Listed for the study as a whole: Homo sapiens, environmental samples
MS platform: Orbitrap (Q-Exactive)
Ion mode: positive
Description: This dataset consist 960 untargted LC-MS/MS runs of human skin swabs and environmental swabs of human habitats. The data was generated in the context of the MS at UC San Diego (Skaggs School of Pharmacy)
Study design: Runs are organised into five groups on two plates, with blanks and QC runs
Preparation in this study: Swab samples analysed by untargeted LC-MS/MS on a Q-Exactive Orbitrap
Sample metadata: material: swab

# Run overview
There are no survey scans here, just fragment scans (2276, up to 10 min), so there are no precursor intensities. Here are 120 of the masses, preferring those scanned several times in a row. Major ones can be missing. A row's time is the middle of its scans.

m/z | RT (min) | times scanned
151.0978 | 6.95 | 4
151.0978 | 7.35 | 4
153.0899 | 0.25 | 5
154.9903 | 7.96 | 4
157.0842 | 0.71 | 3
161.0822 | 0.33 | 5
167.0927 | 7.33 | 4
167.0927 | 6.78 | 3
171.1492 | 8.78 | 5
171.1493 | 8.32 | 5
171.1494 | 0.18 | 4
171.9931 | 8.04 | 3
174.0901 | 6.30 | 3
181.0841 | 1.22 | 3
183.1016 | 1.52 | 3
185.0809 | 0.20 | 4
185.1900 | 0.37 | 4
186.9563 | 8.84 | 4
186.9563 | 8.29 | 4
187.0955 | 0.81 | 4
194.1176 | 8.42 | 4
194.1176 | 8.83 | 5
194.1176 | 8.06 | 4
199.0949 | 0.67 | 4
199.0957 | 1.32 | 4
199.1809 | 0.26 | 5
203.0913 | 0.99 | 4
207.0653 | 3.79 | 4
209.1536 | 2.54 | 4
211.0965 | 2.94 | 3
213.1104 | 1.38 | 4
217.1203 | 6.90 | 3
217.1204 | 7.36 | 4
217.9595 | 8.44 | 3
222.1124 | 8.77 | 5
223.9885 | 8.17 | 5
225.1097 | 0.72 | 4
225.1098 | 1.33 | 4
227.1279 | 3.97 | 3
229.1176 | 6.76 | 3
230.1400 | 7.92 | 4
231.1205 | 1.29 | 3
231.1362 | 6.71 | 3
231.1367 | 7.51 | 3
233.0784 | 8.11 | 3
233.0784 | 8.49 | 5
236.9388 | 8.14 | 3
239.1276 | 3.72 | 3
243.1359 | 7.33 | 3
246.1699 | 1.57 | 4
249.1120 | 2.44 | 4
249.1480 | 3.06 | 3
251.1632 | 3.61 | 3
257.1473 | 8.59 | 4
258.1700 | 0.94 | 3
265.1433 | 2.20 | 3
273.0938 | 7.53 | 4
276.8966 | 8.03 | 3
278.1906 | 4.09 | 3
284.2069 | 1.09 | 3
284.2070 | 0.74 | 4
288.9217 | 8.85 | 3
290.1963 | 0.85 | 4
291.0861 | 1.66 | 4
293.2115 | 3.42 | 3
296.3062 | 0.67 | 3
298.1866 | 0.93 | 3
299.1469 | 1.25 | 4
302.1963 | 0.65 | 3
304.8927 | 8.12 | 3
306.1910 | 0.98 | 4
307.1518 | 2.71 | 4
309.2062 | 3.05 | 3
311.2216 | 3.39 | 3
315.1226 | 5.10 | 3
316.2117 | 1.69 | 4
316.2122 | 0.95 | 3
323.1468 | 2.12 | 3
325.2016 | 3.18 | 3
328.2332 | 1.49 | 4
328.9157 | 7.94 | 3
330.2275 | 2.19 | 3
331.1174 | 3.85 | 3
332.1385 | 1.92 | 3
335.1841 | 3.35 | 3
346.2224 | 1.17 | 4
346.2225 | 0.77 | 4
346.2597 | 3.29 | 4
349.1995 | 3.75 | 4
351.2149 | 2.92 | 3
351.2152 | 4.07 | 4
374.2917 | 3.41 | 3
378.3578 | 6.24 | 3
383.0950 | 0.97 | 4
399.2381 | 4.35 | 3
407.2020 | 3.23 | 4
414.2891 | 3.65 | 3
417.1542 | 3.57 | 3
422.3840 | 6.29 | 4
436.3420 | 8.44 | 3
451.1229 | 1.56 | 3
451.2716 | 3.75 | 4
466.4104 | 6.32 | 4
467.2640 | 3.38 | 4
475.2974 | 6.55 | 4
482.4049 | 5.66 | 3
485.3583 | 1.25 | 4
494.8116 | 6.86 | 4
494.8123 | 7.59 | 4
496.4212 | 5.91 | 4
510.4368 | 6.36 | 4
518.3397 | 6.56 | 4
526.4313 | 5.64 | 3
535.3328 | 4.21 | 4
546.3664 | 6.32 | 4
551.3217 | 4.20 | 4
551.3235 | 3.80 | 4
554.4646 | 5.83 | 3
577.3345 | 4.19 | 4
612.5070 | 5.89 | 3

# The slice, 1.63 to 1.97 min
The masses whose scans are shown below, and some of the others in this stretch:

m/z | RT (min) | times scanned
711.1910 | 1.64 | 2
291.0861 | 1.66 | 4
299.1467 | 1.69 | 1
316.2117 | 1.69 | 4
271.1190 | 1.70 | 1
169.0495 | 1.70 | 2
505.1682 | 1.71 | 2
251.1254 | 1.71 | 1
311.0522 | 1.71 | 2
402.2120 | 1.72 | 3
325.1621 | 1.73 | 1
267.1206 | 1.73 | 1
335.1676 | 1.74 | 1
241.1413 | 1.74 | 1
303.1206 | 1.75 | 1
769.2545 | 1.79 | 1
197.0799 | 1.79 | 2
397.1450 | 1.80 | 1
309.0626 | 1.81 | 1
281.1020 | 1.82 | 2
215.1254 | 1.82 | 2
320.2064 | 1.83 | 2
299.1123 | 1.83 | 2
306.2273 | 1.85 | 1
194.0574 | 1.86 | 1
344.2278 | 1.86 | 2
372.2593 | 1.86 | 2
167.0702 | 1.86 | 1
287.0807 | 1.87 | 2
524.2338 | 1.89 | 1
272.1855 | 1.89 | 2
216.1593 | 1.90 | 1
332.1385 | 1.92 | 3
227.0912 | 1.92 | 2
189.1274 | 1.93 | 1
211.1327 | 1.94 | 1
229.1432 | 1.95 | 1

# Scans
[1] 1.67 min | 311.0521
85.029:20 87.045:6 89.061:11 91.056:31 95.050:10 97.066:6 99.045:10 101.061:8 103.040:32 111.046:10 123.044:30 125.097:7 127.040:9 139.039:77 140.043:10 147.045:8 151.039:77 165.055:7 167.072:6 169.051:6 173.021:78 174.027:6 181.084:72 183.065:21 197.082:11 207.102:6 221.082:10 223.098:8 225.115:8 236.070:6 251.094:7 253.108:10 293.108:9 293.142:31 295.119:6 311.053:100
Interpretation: Ion formula probably C15H12NaO6+. This ion alone may not settle the call. Confidence 0.88.
Peak formulas, by exact mass:
- 85.029 C4H5O2+
- 87.045 C4H7O2+
- 99.045 C5H7O2+
- 123.044 C7H7O2+
- 139.039 C7H7O3+
- 147.045 C9H7O2+
- 151.039 C8H7O3+
- 165.055 C9H9O3+
- 173.021 C8H6NaO3+
- 311.053 C15H12NaO6+ precursor

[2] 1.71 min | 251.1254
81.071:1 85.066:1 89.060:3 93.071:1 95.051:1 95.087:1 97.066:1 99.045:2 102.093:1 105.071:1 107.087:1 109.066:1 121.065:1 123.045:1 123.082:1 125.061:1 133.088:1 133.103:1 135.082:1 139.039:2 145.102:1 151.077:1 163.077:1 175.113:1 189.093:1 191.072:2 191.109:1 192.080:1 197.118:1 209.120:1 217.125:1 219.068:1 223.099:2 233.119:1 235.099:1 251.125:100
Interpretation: Ion formula probably C12H20NaO4+. This scan alone may not settle the call.

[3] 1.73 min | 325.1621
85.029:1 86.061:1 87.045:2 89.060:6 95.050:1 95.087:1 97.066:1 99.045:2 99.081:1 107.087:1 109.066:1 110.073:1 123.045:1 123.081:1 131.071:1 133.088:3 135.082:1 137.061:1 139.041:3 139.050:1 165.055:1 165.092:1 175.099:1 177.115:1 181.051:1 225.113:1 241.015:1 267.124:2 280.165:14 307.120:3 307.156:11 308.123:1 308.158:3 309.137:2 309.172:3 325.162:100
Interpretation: Ion C15H26NaO6+, likely [M+Na]+ of C15H26O6; structure open.

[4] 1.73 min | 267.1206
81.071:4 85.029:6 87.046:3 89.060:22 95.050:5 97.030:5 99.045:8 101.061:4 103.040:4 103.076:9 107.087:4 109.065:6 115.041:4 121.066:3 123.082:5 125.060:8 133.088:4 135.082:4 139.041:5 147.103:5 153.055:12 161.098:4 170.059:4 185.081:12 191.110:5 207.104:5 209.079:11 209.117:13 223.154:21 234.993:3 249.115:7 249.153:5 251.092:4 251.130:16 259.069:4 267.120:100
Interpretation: Ion formula probably C12H20NaO5+. This scan alone may not settle the call.

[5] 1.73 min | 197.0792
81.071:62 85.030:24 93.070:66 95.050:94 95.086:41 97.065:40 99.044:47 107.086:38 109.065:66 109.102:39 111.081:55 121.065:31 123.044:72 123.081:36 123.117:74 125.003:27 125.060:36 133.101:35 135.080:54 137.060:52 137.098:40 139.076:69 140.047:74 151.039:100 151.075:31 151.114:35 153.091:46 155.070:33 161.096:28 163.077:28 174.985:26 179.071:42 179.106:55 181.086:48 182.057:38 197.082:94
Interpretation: Ion formula C10H13O4+; adduct and structure open. Confidence 0.92.
Peak formulas, by exact mass:
- 81.071 C6H9+
- 93.070 C7H9+
- 95.050 C6H7O+
- 95.086 C7H11+
- 97.065 C6H9O+
- 99.044 C5H7O2+ (C5H6O2 lost)
- 107.086 C8H11+ (C2H2O4 lost)
- 109.065 C7H9O+ (C3H4O3 lost)
- 109.102 C8H13+ (C2O4 lost)
- 111.081 C7H11O+ (C3H2O3 lost)
- 121.065 C8H9O+ (C2H4O3 lost)
- 123.044 C7H7O2+ (C3H6O2 lost)
- 125.060 C7H9O2+ (C3H4O2 lost)
- 135.080 C9H11O+ (CH2O3 lost)
- 137.060 C8H9O2+ (C2H4O2 lost)
- 139.076 C8H11O2+ (C2H2O2 lost)
- 140.047 C7H8O3+•
- 151.039 C8H7O3+ (C2H6O lost)
- 151.075 C9H11O2+ (CH2O2 lost)
- 153.091 C9H13O2+ (CO2 lost)
- 155.070 C8H11O3+ (C2H2O lost)
- 179.071 C10H11O3+ (H2O lost)
- 182.057 C9H10O4+•
- 197.082 C10H13O4+ precursor

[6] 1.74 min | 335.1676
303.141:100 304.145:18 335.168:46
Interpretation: Ion formula probably C13H28NaO8+. This ion alone may not settle the call. Confidence 0.50.
Peak formulas, by exact mass:
- 303.141 C12H24NaO7+ (CH4O lost)
- 335.168 C13H28NaO8+ precursor

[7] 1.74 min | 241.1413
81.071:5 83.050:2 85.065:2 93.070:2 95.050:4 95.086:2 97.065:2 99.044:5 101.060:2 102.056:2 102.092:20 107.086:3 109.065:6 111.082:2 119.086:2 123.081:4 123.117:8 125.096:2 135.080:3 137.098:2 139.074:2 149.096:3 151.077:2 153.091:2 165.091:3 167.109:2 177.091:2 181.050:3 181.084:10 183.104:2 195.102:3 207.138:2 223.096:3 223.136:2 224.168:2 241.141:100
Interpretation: Ion formula probably C11H22NaO4+. This scan alone may not settle the call. Confidence 0.80.
Peak formulas, by exact mass:
- 81.071 C6H9+
- 83.050 C5H7O+
- 85.065 C5H9O+
- 93.070 C7H9+
- 95.050 C6H7O+
- 95.086 C7H11+
- 97.065 C6H9O+
- 99.044 C5H7O2+
- 101.060 C5H9O2+
- 107.086 C8H11+
- 109.065 C7H9O+
- 119.086 C9H11+
- 123.117 C9H15+
- 135.080 C9H11O+
- 149.096 C10H13O+
- 153.091 C9H13O2+
- 181.084 C8H14NaO3+ (C3H8O lost)
- 241.141 C11H22NaO4+ precursor

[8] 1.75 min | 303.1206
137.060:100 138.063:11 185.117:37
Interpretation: Tentative formulas, best first: C15H20NaO5+, score 0.15.

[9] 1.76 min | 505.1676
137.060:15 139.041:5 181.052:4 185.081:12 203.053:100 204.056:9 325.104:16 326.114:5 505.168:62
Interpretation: C23H30O11, [M+Na]+: Hovetrichoside A or an isomer (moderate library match). COc1cc(C(CO)C(OC2OC(CO)C(O)C(O)C2O)c2ccc(O)c(OC)c2)ccc1O. Belongs to Phenylpropanoids and polyketides > Stilbenes.
Peak formulas, by exact mass:
- 137.060 C8H9O2+
- 203.053 C6H12NaO6+
- 325.104 C17H18NaO5+
- 505.168 C23H30NaO11+ precursor

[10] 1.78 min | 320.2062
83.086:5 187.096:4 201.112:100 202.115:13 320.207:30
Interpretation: Ion formula probably C15H30NO6+. This ion alone may not settle the call. Confidence 0.72.
Peak formulas, by exact mass:
- 83.086 C6H11+
- 187.096 C9H15O4+
- 201.112 C10H17O4+
- 320.207 C15H30NO6+ precursor

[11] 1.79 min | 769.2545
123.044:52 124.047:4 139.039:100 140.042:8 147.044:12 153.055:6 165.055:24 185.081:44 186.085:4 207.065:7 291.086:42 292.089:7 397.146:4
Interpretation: Ion formula probably C35H45O19+. Confidence 0.67.
Peak formulas, by exact mass:
- 123.044 C7H7O2+
- 139.039 C7H7O3+
- 147.044 C9H7O2+
- 153.055 C8H9O3+
- 165.055 C9H9O3+
- 185.081 C9H13O4+
- 207.065 C11H11O4+
- 291.086 C15H15O6+
- 397.146 C26H21O4+

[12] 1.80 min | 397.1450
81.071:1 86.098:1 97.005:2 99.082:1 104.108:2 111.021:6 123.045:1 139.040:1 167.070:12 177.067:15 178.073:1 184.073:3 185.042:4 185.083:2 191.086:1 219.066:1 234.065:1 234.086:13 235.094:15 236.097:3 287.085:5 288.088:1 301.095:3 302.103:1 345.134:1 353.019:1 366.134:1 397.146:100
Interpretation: Ion formula probably C17H26NaO9+. This scan alone may not settle the call. Confidence 0.67.
Peak formulas, by exact mass:
- 99.082 C6H11O+
- 123.045 C7H7O2+
- 167.070 C9H11O3+
- 185.042 C6H10NaO5+
- 191.086 C15H11+
- 234.086 C11H15NaO4+•
- 235.094 C11H16NaO4+
- 397.146 C17H26NaO9+ precursor

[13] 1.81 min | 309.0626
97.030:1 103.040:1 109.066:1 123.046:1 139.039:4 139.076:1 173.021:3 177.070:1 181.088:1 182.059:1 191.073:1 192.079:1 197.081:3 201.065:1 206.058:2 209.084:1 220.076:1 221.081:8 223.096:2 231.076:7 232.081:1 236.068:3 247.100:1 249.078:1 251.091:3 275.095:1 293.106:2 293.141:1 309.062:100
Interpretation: Ion formula probably C9H20NaO6P2+. This ion alone may not settle the call.

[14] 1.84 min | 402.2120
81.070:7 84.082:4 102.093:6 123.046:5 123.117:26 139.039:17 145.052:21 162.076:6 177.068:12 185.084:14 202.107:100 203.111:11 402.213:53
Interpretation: Ion C19H32NO8+, likely [M+H]+ of C19H31NO8; structure open. Confidence 0.90.
Structure candidates for C19H31NO8 [M+H]+, most likely first:
- CC1(C)CC(OC(=O)CCC(=O)O)CC(C)(C)N1CCOC(=O)CCC(=O)O (in silico) 0.21
- something else 0.79
Peak formulas, by exact mass:
- 81.070 C6H9+
- 123.117 C9H15+
- 139.039 C7H7O3+
- 145.052 C9H7NO+•
- 162.076 C6H12NO4+
- 185.084 C12H11NO+•
- 202.107 C9H16NO4+
- 402.213 C19H32NO8+ precursor

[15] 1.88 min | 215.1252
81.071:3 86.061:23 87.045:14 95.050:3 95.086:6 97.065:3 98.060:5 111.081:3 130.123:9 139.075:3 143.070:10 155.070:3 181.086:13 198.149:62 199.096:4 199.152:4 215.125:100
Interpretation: Not annotated.

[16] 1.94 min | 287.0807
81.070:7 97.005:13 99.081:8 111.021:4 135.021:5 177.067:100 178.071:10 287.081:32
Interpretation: Likely CCC1(COP(C)(=O)OC)COP(C)(=O)OC1 (C9H20O6P2, [M+H]+). Confidence 0.78. Likely class: Organooxygen compounds.
Structure candidates for C9H20O6P2 [M+H]+, most likely first:
- CCC1(COP(C)(=O)OC)COP(C)(=O)OC1 0.78
- something else 0.22
Peak formulas, by exact mass:
- 81.070 C6H9+
- 97.005 CH6O3P+
- 99.081 C6H11O+
- 111.021 C2H8O3P+
- 135.021 C4H8O3P+
- 177.067 C7H14O3P+
- 287.081 C9H21O6P2+ precursor

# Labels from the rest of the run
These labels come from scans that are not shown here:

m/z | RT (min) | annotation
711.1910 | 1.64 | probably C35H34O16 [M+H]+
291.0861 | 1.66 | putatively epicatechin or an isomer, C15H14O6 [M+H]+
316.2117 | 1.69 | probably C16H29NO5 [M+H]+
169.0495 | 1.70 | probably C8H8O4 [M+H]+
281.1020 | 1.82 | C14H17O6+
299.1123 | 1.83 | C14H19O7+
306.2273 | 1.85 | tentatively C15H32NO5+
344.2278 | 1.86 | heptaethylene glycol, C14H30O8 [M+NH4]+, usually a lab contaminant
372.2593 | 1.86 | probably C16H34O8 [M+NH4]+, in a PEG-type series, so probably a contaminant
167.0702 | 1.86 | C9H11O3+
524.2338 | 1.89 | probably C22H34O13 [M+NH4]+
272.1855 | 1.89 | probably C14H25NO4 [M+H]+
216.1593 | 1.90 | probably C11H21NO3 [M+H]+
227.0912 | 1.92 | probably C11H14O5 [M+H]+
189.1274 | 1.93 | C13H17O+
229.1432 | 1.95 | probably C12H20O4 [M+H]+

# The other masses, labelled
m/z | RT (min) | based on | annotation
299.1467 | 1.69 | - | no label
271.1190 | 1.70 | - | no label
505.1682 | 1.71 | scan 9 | tentatively Hovetrichoside A or an isomer, C23H30O11 [M+Na]+
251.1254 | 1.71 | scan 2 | tentatively C12H20NaO4+
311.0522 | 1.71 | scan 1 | tentatively C15H12NaO6+
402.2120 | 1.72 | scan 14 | probably C19H31NO8 [M+H]+
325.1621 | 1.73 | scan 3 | probably C15H26O6 [M+Na]+
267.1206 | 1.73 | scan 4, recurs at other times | tentatively C12H20NaO5+ (perhaps background, or a peak's tail)
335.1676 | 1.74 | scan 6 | tentatively C13H28NaO8+
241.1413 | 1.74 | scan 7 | tentatively C11H22NaO4+
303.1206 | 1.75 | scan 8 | no label
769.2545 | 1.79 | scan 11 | tentatively C35H45O19+
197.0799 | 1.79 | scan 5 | C10H13O4+
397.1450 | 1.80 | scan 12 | tentatively C17H26NaO9+
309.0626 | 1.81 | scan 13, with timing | probably [M+Na]+ of the molecule that gives 287.0807 (likely CCC1(COP(C)(=O)OC)COP(C)(=O)OC1), usually a lab contaminant
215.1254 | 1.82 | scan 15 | no label
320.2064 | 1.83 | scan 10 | tentatively C15H30NO6+
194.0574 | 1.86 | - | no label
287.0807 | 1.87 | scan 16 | likely CCC1(COP(C)(=O)OC)COP(C)(=O)OC1, C9H20O6P2 [M+H]+, usually a lab contaminant
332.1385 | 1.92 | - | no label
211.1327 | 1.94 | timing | probably [M+H-H2O]+ of the molecule that gives 229.1432 (C12H20O4)

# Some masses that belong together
- At 1.87 min, 2 masses probably come from one molecule, likely CCC1(COP(C)(=O)OC)COP(C)(=O)OC1 (C9H20O6P2), usually a lab contaminant: 287.0807 [M+H]+ and 309.0626 [M+Na]+.
- At 1.95 min, 2 masses probably come from one molecule, C12H20O4: 229.1432 [M+H]+ and 211.1327 [M+H-H2O]+.